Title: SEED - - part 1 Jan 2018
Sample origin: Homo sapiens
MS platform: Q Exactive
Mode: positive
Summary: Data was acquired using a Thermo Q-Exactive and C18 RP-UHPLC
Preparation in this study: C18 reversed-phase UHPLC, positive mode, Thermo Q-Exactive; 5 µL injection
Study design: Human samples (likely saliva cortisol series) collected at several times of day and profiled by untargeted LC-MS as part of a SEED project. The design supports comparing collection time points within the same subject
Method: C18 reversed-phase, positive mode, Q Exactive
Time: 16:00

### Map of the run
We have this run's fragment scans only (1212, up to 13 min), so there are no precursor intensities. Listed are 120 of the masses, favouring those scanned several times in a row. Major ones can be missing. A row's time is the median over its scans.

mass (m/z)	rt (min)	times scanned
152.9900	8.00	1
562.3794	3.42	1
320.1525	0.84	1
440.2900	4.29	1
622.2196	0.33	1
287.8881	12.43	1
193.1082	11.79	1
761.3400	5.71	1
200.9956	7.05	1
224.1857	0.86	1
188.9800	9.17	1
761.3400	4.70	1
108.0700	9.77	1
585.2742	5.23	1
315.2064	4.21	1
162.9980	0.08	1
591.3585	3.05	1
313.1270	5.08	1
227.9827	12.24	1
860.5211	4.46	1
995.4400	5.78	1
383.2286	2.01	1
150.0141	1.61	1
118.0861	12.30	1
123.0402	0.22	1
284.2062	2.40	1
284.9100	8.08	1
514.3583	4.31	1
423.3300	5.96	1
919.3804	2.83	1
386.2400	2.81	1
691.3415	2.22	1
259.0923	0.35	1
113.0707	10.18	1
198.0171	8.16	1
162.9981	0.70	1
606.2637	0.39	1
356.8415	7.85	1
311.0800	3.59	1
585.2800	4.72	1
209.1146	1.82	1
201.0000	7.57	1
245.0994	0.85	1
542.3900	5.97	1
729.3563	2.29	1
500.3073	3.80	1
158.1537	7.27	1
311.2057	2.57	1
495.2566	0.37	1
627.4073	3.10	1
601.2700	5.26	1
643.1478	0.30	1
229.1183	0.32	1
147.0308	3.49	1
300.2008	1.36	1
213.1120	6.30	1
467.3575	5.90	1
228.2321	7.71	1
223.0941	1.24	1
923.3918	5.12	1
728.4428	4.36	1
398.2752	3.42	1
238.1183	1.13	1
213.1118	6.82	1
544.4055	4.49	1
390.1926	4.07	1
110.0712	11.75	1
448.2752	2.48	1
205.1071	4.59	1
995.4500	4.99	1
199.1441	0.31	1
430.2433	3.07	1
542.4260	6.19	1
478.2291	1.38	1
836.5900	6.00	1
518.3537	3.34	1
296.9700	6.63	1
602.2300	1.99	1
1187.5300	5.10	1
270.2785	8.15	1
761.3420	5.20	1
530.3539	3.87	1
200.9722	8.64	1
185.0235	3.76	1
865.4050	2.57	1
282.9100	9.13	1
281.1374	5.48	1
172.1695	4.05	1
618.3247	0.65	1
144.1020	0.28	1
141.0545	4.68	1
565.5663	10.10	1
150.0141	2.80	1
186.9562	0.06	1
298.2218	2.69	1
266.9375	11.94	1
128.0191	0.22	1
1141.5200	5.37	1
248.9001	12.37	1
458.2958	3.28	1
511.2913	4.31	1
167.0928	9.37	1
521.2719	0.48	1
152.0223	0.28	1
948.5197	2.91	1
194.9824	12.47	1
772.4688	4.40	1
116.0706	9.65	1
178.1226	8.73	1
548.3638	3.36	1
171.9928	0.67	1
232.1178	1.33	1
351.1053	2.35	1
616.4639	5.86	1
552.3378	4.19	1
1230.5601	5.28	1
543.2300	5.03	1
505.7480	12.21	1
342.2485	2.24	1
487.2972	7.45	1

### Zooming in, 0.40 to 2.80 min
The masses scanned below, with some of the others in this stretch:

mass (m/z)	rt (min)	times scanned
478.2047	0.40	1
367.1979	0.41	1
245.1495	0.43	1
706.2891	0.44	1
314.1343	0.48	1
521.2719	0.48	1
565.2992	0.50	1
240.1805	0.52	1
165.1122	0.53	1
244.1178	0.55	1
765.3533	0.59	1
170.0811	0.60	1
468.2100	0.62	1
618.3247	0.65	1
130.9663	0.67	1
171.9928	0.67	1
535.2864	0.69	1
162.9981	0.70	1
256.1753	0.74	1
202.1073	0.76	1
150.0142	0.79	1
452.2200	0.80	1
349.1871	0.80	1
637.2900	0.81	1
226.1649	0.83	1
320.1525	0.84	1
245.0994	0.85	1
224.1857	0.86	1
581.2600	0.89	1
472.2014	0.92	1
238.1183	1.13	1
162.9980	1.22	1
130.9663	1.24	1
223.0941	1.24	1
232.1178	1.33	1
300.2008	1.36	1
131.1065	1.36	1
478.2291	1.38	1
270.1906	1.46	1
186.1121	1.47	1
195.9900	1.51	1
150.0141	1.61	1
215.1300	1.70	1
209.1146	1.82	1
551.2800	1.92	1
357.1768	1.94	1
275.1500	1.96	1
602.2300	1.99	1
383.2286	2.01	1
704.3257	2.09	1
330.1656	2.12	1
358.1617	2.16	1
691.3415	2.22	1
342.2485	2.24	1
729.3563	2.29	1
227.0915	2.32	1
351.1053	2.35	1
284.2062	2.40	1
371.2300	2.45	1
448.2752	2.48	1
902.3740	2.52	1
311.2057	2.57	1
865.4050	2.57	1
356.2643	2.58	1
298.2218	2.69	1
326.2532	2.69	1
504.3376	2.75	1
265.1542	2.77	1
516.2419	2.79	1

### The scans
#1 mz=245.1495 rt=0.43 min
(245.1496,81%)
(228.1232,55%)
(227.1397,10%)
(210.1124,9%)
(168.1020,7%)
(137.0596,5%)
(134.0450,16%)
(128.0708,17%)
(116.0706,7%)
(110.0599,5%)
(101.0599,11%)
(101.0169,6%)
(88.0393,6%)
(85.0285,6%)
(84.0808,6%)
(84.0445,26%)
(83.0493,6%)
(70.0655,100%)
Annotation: Composition C11H21N2O4+; not identified further.
Annotated peaks:
- 245.1496 = C11H21N2O4+ precursor
- 228.1232 = C11H18NO4+ (loss of NH3)
- 227.1397 = C11H19N2O3+ (loss of H2O)
- 210.1124 = C11H16NO3+ (loss of H2O + NH3)
- 168.1020 = C9H14NO2+ (loss of C2H7NO2)
- 137.0596 = C8H9O2+
- 134.0450 = C4H8NO4+ (loss of C7H13N)
- 128.0708 = C6H10NO2+ (loss of C5H11NO2)
- 116.0706 = C5H10NO2+ (loss of C6H11NO2)
- 110.0599 = C6H8NO+ (loss of C5H13NO3)
- 101.0599 = C5H9O2+ (loss of C6H12N2O2)
- 88.0393 = C3H6NO2+ (loss of C8H15NO2)
- 85.0285 = C4H5O2+ (loss of C7H16N2O2)
- 84.0808 = C5H10N+ (loss of C6H11NO4)
- 84.0445 = C4H6NO+ (loss of C7H15NO3)
- 83.0493 = C5H7O+ (loss of C6H14N2O3)
- 70.0655 = C4H8N+ (loss of C7H13NO4)

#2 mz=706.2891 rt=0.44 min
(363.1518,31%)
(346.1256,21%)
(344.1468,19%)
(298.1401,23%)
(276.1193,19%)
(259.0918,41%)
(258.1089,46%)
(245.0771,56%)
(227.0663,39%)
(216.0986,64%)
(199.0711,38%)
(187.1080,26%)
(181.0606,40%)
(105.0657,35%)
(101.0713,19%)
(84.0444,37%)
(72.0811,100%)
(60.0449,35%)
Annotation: Ion C27H44N7O15+, likely [M+H]+ of C27H43N7O15; structure open.
Annotated peaks:
- 363.1518 = C13H23N4O8+
- 344.1468 = C15H18N7O3+
- 259.0918 = C10H15N2O6+
- 227.0663 = C9H11N2O5+
- 199.0711 = C8H11N2O4+
- 187.1080 = C8H15N2O3+
- 181.0606 = C8H9N2O3+
- 105.0657 = C3H9N2O2+
- 101.0713 = C4H9N2O+
- 84.0444 = C4H6NO+
- 72.0811 = C4H10N+
- 60.0449 = C2H6NO+

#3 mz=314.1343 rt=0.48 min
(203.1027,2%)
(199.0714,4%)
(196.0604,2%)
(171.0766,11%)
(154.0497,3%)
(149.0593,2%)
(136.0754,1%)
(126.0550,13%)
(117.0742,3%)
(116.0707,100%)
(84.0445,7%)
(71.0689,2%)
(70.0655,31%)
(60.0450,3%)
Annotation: Ion C13H20N3O6+, likely [M+H]+ of C13H19N3O6; structure open.
Structure candidates, most likely first:
- O=C1CCC(C(=O)NC(CO)C(=O)N2CCCC2C(=O)O)N1 as [M+H]+ (in silico), p=0.19
- Glu-Ser-Pro, NC(CCC(=O)O)C(=O)NC(CO)C(=O)N1CCCC1C(=O)O as [M+H-H2O]+, p=0.04
- something else, p=0.77
Annotated peaks:
- 199.0714 = C8H11N2O4+ (loss of C5H9NO2)
- 171.0766 = C7H11N2O3+ (loss of C6H9NO3)
- 126.0550 = C6H8NO2+ (loss of C7H12N2O4)
- 116.0707 = C5H10NO2+ (loss of C8H10N2O4)
- 84.0445 = C4H6NO+
- 70.0655 = C4H8N+

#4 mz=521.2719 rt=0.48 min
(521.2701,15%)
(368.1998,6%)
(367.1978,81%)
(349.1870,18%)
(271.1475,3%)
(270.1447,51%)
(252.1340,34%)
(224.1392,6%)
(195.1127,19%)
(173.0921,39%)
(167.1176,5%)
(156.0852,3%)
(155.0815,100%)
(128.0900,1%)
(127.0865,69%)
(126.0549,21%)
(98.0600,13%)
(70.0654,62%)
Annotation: Ion C24H37N6O7+, likely [M+H]+ of C24H36N6O7; structure open.
Structure candidates for C24H36N6O7 [M+H]+, most likely first:
- NCC(=O)N1CCCC1C(=O)N1CCCC1C(=O)N1CCCC1C(=O)N1CCCC1C(=O)NCC(=O)O (in silico), p=0.19
- O=C(NCC(=O)N1CCCC1C(=O)N1CCCC1C(=O)NCC(=O)N1CCCC1C(=O)O)C1CCCN1, p=0.11
- something else, p=0.70
Annotated peaks:
- 521.2701 = C24H37N6O7+ precursor
- 367.1978 = C17H27N4O5+ (loss of C7H10N2O2)
- 349.1870 = C17H25N4O4+ (loss of C7H12N2O3)
- 270.1447 = C12H20N3O4+
- 252.1340 = C12H18N3O3+
- 224.1392 = C11H18N3O2+
- 195.1127 = C10H15N2O2+
- 173.0921 = C7H13N2O3+
- 167.1176 = C9H15N2O+
- 155.0815 = C7H11N2O2+
- 127.0865 = C6H11N2O+
- 126.0549 = C6H8NO2+
- 98.0600 = C5H8NO+
- 70.0654 = C4H8N+

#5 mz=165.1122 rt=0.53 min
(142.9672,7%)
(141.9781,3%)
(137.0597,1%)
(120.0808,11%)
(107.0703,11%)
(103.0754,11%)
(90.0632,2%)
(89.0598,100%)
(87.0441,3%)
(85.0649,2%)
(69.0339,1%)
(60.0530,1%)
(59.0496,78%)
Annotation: Level 4: C7H16O4 | [M+H]+.
Annotated peaks:
- 107.0703 = C4H11O3+ (loss of C3H6O)
- 103.0754 = C5H11O2+ (loss of C2H6O2)
- 89.0598 = C4H9O2+ (loss of C3H8O2)
- 59.0496 = C3H7O+ (loss of C4H10O3)

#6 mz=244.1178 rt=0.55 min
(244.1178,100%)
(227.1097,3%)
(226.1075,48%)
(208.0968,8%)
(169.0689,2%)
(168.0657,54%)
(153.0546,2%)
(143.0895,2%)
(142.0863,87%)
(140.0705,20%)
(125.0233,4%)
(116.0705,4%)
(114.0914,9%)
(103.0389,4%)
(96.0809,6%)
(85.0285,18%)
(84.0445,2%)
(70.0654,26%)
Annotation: Composition C11H18NO5+; not identified further.
Annotated peaks:
- 244.1178 = C11H18NO5+ precursor
- 226.1075 = C11H16NO4+ (loss of H2O)
- 208.0968 = C11H14NO3+ (loss of 2 H2O)
- 168.0657 = C8H10NO3+ (loss of C3H8O2)
- 142.0863 = C7H12NO2+ (loss of C4H6O3)
- 140.0705 = C7H10NO2+ (loss of C4H8O3)
- 125.0233 = C6H5O3+ (loss of C5H13NO2)
- 116.0705 = C5H10NO2+ (loss of C6H8O3)
- 114.0914 = C6H12NO+ (loss of C5H6O4)
- 103.0389 = C4H7O3+ (loss of C7H11NO2)
- 96.0809 = C6H10N+ (loss of C5H8O5)
- 85.0285 = C4H5O2+ (loss of C7H13NO3)
- 70.0654 = C4H8N+ (loss of C7H10O5)

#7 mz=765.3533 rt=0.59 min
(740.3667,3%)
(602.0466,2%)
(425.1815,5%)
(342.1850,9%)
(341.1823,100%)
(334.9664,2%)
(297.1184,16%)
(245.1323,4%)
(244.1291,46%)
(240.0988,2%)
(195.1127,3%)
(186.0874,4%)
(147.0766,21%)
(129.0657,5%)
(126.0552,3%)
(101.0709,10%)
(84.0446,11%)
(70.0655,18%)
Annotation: Ion C32H49N10O12+, likely [M+H]+ of C32H48N10O12; structure open. Class: Polypeptides.
Structure candidates for C32H48N10O12 [M+H]+, most likely first:
- NC(=O)CCC(NC(=O)C1CCCN1C(=O)C1CCCN1C(=O)C(CCC(N)=O)NC(=O)C(CCC(N)=O)NC(=O)CNC(=O)C1CCC(=O)N1)C(=O)O (in silico), p=0.21
- something else, p=0.79
Annotated peaks:
- 244.1291 = C10H18N3O4+
- 186.0874 = C7H12N3O3+
- 147.0766 = C5H11N2O3+
- 129.0657 = C5H9N2O2+
- 101.0709 = C4H9N2O+
- 84.0446 = C4H6NO+
- 70.0655 = C4H8N+

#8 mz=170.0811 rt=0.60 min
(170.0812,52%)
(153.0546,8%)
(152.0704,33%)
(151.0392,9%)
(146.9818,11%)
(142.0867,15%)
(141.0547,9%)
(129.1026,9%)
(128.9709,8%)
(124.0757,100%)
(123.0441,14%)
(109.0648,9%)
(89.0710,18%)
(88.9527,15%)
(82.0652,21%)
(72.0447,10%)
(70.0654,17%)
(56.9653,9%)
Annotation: Ion C8H12NO3+, likely [M+H]+ of C8H11NO3; structure open.
Annotated peaks:
- 170.0812 = C8H12NO3+ precursor
- 153.0546 = C8H9O3+ (loss of NH3)
- 152.0704 = C8H10NO2+ (loss of H2O)
- 142.0867 = C7H12NO2+ (loss of CO)
- 141.0547 = C7H9O3+ (loss of CH3N)
- 124.0757 = C7H10NO+ (loss of CH2O2)
- 123.0441 = C7H7O2+ (loss of CH5NO)
- 109.0648 = C7H9O+ (loss of CH3NO2)
- 82.0652 = C5H8N+ (loss of C3H4O3)
- 72.0447 = C3H6NO+ (loss of C5H6O2)
- 70.0654 = C4H8N+ (loss of C4H4O3)

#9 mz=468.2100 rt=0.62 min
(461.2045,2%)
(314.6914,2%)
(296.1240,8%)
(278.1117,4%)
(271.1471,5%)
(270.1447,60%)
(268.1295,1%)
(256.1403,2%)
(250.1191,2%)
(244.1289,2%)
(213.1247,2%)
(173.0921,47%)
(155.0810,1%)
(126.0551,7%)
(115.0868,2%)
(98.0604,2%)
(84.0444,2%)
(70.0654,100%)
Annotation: Fragments with one fitting formula: 173.0921 C7H13N2O3+, 126.0551 C6H8NO2+, 70.0654 C4H8N+. Candidate ion formulas, none certain: C23H31N3NaO6+ 0.09. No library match.

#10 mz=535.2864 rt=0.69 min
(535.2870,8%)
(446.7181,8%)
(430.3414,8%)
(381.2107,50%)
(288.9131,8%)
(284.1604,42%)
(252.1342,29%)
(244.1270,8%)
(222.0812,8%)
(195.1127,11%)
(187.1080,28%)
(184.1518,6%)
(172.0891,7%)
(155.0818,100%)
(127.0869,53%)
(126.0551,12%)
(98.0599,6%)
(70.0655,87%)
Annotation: Ion C25H39N6O7+, likely [M+H]+ of C25H38N6O7; structure open.
Structure candidates for C25H38N6O7 [M+H]+, most likely first:
- CC(NC(=O)C1CCCN1C(=O)C1CCCN1C(=O)C1CCCN1C(=O)C1CCCN1C(=O)CN)C(=O)O (in silico), p=0.11
- something else, p=0.89
Annotated peaks:
- 535.2870 = C25H39N6O7+ precursor
- 381.2107 = C13H29N6O7+ (loss of C12H10)
- 284.1604 = C13H22N3O4+
- 252.1342 = C12H18N3O3+
- 195.1127 = C10H15N2O2+
- 187.1080 = C8H15N2O3+
- 155.0818 = C7H11N2O2+
- 127.0869 = C6H11N2O+
- 126.0551 = C6H8NO2+
- 98.0599 = C5H8NO+
- 70.0655 = C4H8N+

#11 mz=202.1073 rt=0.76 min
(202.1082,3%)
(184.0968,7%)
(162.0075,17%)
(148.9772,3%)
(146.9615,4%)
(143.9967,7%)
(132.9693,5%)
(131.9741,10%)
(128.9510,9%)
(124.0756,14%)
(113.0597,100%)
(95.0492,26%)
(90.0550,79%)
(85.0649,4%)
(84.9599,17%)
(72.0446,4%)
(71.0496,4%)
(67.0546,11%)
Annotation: Ion C9H16NO4+, likely [M+H]+ of C9H15NO4; structure open. Class: Carboxylic acids and derivatives.
Annotated peaks:
- 202.1082 = C9H16NO4+ precursor
- 184.0968 = C9H14NO3+ (loss of H2O)
- 124.0756 = C7H10NO+ (loss of C2H6O3)
- 113.0597 = C6H9O2+ (loss of C3H7NO2)
- 95.0492 = C6H7O+ (loss of C3H9NO3)
- 90.0550 = C3H8NO2+ (loss of C6H8O2)
- 72.0446 = C3H6NO+ (loss of C6H10O3)
- 71.0496 = C4H7O+ (loss of C5H9NO3)
- 67.0546 = C5H7+ (loss of C4H9NO4)

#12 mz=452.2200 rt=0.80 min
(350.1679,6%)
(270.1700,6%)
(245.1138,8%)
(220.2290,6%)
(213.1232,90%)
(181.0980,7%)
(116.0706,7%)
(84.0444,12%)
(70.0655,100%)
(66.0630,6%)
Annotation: Fragments with one fitting formula: 116.0706 C5H10NO2+, 84.0444 C4H6NO+, 70.0655 C4H8N+. Formula: undetermined. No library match.

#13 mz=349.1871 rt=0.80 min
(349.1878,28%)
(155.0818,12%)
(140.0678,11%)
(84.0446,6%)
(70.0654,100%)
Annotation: Ion C17H25N4O4+, likely [M+H]+ of C17H24N4O4; structure open. A better scan would help confirm this.
Structure candidates, most likely first:
- O=C1NCC(=O)N2CCCC2C(=O)N2CCCC2C(=O)N2CCCC12 as [M+H]+ (in silico), p=0.11
- O=C(O)C1CCCN1C(=O)CNC(=O)C1CCCN1C(=O)C1CCCN1 as [M+H-H2O]+ (in silico), p=0.03
- something else, p=0.86
Annotated peaks:
- 349.1878 = C17H25N4O4+ precursor
- 155.0818 = C7H11N2O2+ (loss of C10H14N2O2)
- 84.0446 = C4H6NO+
- 70.0654 = C4H8N+

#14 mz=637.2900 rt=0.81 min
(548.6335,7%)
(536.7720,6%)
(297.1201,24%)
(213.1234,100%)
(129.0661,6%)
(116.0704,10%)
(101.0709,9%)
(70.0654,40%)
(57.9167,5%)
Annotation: Fragments with one fitting formula: 129.0661 C5H9N2O2+, 116.0704 C5H10NO2+, 101.0709 C4H9N2O+, 70.0654 C4H8N+. Candidate ion formulas, none certain: C38H41N2O7+ 0.14. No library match.

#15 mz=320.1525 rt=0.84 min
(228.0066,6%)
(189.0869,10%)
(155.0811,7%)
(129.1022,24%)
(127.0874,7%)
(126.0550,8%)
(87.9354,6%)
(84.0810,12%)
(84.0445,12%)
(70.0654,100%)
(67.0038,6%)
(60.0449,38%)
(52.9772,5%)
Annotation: Fragments with one fitting formula: 129.1022 C6H13N2O+, 126.0550 C6H8NO2+, 84.0810 C5H10N+, 84.0445 C4H6NO+, 70.0654 C4H8N+, 60.0449 C2H6NO+. Formula: undetermined. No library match.

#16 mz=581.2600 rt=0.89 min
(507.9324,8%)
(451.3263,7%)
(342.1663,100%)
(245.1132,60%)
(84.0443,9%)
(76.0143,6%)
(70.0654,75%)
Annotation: Fragments with one fitting formula: 84.0443 C4H6NO+, 70.0654 C4H8N+. Candidate ion formulas, none certain: C30H37N4O8+ 0.09. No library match.

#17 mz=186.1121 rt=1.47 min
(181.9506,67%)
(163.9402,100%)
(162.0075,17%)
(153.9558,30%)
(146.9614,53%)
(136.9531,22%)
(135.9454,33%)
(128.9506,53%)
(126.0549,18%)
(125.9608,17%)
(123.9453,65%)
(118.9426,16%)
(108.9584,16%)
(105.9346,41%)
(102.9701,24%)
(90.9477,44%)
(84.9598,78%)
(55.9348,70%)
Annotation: Reads as inorganic or metal-containing ion.

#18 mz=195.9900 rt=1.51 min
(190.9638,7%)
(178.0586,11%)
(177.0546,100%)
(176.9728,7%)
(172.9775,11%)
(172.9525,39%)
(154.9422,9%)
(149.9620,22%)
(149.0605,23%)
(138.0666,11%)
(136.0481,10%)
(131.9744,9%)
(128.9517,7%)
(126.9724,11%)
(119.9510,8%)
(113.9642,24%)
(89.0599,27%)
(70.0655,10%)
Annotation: Formula: undetermined. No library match.

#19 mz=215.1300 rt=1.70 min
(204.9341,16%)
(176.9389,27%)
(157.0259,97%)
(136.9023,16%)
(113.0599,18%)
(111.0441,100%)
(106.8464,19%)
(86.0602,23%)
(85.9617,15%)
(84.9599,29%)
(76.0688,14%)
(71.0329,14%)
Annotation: Formula: undetermined. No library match.

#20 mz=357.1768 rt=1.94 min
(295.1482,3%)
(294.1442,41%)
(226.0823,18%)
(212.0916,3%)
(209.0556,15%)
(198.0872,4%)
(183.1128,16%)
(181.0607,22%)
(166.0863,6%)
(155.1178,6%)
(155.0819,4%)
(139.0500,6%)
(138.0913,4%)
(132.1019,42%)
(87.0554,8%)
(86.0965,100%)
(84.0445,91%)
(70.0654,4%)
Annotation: Ion C15H25N4O6+, likely [M+H]+ of C15H24N4O6; structure open.
Annotated peaks:
- 294.1442 = C14H20N3O4+ (loss of CH5NO2)
- 226.0823 = C9H12N3O4+ (loss of C6H13NO2)
- 209.0556 = C9H9N2O4+ (loss of C6H16N2O2)
- 183.1128 = C9H15N2O2+ (loss of C6H10N2O4)
- 181.0607 = C8H9N2O3+ (loss of C7H16N2O3)
- 166.0863 = C9H12NO2+ (loss of C6H13N3O4)
- 155.1178 = C8H15N2O+
- 155.0819 = C7H11N2O2+
- 139.0500 = C6H7N2O2+
- 132.1019 = C6H14NO2+
- 87.0554 = C3H7N2O+
- 86.0965 = C5H12N+
- 84.0445 = C4H6NO+
- 70.0654 = C4H8N+

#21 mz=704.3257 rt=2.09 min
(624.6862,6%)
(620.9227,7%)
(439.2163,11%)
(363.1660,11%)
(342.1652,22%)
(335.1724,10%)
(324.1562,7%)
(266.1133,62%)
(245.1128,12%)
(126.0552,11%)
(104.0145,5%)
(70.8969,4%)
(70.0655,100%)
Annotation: Fragments with one fitting formula: 126.0552 C6H8NO2+, 70.0655 C4H8N+. Formula: undetermined. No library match.

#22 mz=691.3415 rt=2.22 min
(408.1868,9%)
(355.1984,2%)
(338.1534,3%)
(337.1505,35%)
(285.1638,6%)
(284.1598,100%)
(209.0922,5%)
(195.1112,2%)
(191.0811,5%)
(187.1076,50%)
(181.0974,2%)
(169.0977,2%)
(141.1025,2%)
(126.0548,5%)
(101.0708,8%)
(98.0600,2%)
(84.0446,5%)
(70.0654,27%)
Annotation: Fragments with one fitting formula: 101.0708 C4H9N2O+, 84.0446 C4H6NO+, 70.0654 C4H8N+. Formula: undetermined. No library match.

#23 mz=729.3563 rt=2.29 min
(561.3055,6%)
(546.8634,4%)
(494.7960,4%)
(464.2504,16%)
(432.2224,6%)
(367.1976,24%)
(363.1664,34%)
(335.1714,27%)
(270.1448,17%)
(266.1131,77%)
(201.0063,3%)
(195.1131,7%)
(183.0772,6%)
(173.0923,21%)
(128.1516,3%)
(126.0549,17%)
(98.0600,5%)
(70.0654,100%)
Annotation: Fragments with one fitting formula: 173.0923 C7H13N2O3+, 126.0549 C6H8NO2+, 98.0600 C5H8NO+, 70.0654 C4H8N+. Formula: undetermined. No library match.

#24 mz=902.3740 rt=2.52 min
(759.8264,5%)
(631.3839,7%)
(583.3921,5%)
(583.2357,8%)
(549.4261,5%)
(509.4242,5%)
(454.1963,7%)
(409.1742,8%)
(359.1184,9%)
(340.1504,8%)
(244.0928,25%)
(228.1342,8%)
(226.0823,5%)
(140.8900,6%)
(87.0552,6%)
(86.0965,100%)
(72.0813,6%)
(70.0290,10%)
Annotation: Fragments with one fitting formula: 87.0552 C3H7N2O+, 86.0965 C5H12N+, 72.0813 C4H10N+, 70.0290 C3H4NO+. Formula: undetermined. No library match.

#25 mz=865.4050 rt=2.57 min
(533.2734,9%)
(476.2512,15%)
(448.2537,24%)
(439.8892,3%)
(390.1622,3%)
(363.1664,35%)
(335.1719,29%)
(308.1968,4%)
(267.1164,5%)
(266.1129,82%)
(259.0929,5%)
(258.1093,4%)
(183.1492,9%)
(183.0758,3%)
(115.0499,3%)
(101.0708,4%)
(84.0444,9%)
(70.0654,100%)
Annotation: Fragments with one fitting formula: 84.0444 C4H6NO+, 70.0654 C4H8N+. Formula: undetermined. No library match.

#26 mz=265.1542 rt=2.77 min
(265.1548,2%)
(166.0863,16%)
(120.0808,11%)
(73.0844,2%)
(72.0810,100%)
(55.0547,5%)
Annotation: [M+H]+ of C14H20N2O3; probably Valylphenylalanine, CC(C)C(N)C(=O)NC(Cc1ccccc1)C(=O)O or a near isomer.
Annotated peaks:
- 265.1548 = C14H21N2O3+ precursor
- 166.0863 = C9H12NO2+ (loss of C5H9NO)
- 120.0808 = C8H10N+ (loss of C6H11NO3)
- 72.0810 = C4H10N+ (loss of C10H11NO3)
- 55.0547 = C4H7+

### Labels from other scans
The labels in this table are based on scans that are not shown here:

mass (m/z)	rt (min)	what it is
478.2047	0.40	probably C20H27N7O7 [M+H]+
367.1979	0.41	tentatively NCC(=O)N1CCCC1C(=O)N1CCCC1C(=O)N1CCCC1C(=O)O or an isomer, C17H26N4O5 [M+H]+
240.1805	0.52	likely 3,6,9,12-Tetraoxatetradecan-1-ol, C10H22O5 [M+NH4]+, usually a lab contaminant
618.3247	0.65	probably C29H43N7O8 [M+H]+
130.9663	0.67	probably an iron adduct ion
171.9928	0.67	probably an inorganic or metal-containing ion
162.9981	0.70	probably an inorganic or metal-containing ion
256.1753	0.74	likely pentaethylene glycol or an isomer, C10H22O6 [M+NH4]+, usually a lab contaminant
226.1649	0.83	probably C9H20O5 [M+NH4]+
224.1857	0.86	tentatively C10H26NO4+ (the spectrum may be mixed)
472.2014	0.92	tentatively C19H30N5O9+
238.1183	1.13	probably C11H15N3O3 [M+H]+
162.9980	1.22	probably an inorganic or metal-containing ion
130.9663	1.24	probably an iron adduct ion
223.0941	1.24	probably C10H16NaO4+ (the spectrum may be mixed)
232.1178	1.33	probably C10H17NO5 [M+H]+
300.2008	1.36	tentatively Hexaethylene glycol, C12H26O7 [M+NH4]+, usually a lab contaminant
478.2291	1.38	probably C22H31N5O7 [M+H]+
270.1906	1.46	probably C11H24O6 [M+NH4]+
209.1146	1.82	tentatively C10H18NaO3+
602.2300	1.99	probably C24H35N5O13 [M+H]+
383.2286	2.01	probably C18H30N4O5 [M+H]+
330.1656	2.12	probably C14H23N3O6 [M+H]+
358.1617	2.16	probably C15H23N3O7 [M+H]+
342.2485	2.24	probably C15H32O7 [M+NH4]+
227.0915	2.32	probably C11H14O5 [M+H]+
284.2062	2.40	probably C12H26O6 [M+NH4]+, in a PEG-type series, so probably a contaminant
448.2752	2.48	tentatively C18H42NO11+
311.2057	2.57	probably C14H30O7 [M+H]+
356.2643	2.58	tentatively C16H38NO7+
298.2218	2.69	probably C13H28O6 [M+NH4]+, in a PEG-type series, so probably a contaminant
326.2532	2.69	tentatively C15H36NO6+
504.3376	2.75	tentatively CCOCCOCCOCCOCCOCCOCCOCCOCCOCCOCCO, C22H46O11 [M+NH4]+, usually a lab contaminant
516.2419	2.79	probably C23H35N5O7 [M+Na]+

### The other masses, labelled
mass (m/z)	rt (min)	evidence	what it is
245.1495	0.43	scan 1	C11H21N2O4+
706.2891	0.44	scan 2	probably C27H43N7O15 [M+H]+
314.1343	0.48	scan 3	probably C13H19N3O6 [M+H]+
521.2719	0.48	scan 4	probably C24H36N6O7 [M+H]+
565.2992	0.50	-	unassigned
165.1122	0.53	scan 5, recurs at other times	probably C7H16O4 [M+H]+ (perhaps background, or a peak's tail)
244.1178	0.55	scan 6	C11H18NO5+
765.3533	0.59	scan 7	probably C32H48N10O12 [M+H]+
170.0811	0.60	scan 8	probably C8H11NO3 [M+H]+
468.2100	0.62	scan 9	unassigned
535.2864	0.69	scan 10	probably C25H38N6O7 [M+H]+
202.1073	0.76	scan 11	probably C9H15NO4 [M+H]+
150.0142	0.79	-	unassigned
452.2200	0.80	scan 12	unassigned
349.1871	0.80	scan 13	probably C17H24N4O4 [M+H]+
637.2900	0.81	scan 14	unassigned
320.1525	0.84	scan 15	unassigned
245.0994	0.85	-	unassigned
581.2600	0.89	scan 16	unassigned
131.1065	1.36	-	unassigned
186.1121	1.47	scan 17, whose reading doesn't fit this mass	unassigned
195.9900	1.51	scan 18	unassigned
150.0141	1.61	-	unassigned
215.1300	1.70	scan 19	unassigned
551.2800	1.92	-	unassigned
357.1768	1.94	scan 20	probably C15H24N4O6 [M+H]+
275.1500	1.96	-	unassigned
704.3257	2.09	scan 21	unassigned
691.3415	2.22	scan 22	unassigned
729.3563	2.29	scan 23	unassigned
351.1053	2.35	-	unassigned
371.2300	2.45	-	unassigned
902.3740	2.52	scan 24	unassigned
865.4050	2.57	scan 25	unassigned
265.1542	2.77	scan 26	likely Valylphenylalanine or an isomer, C14H20N2O3 [M+H]+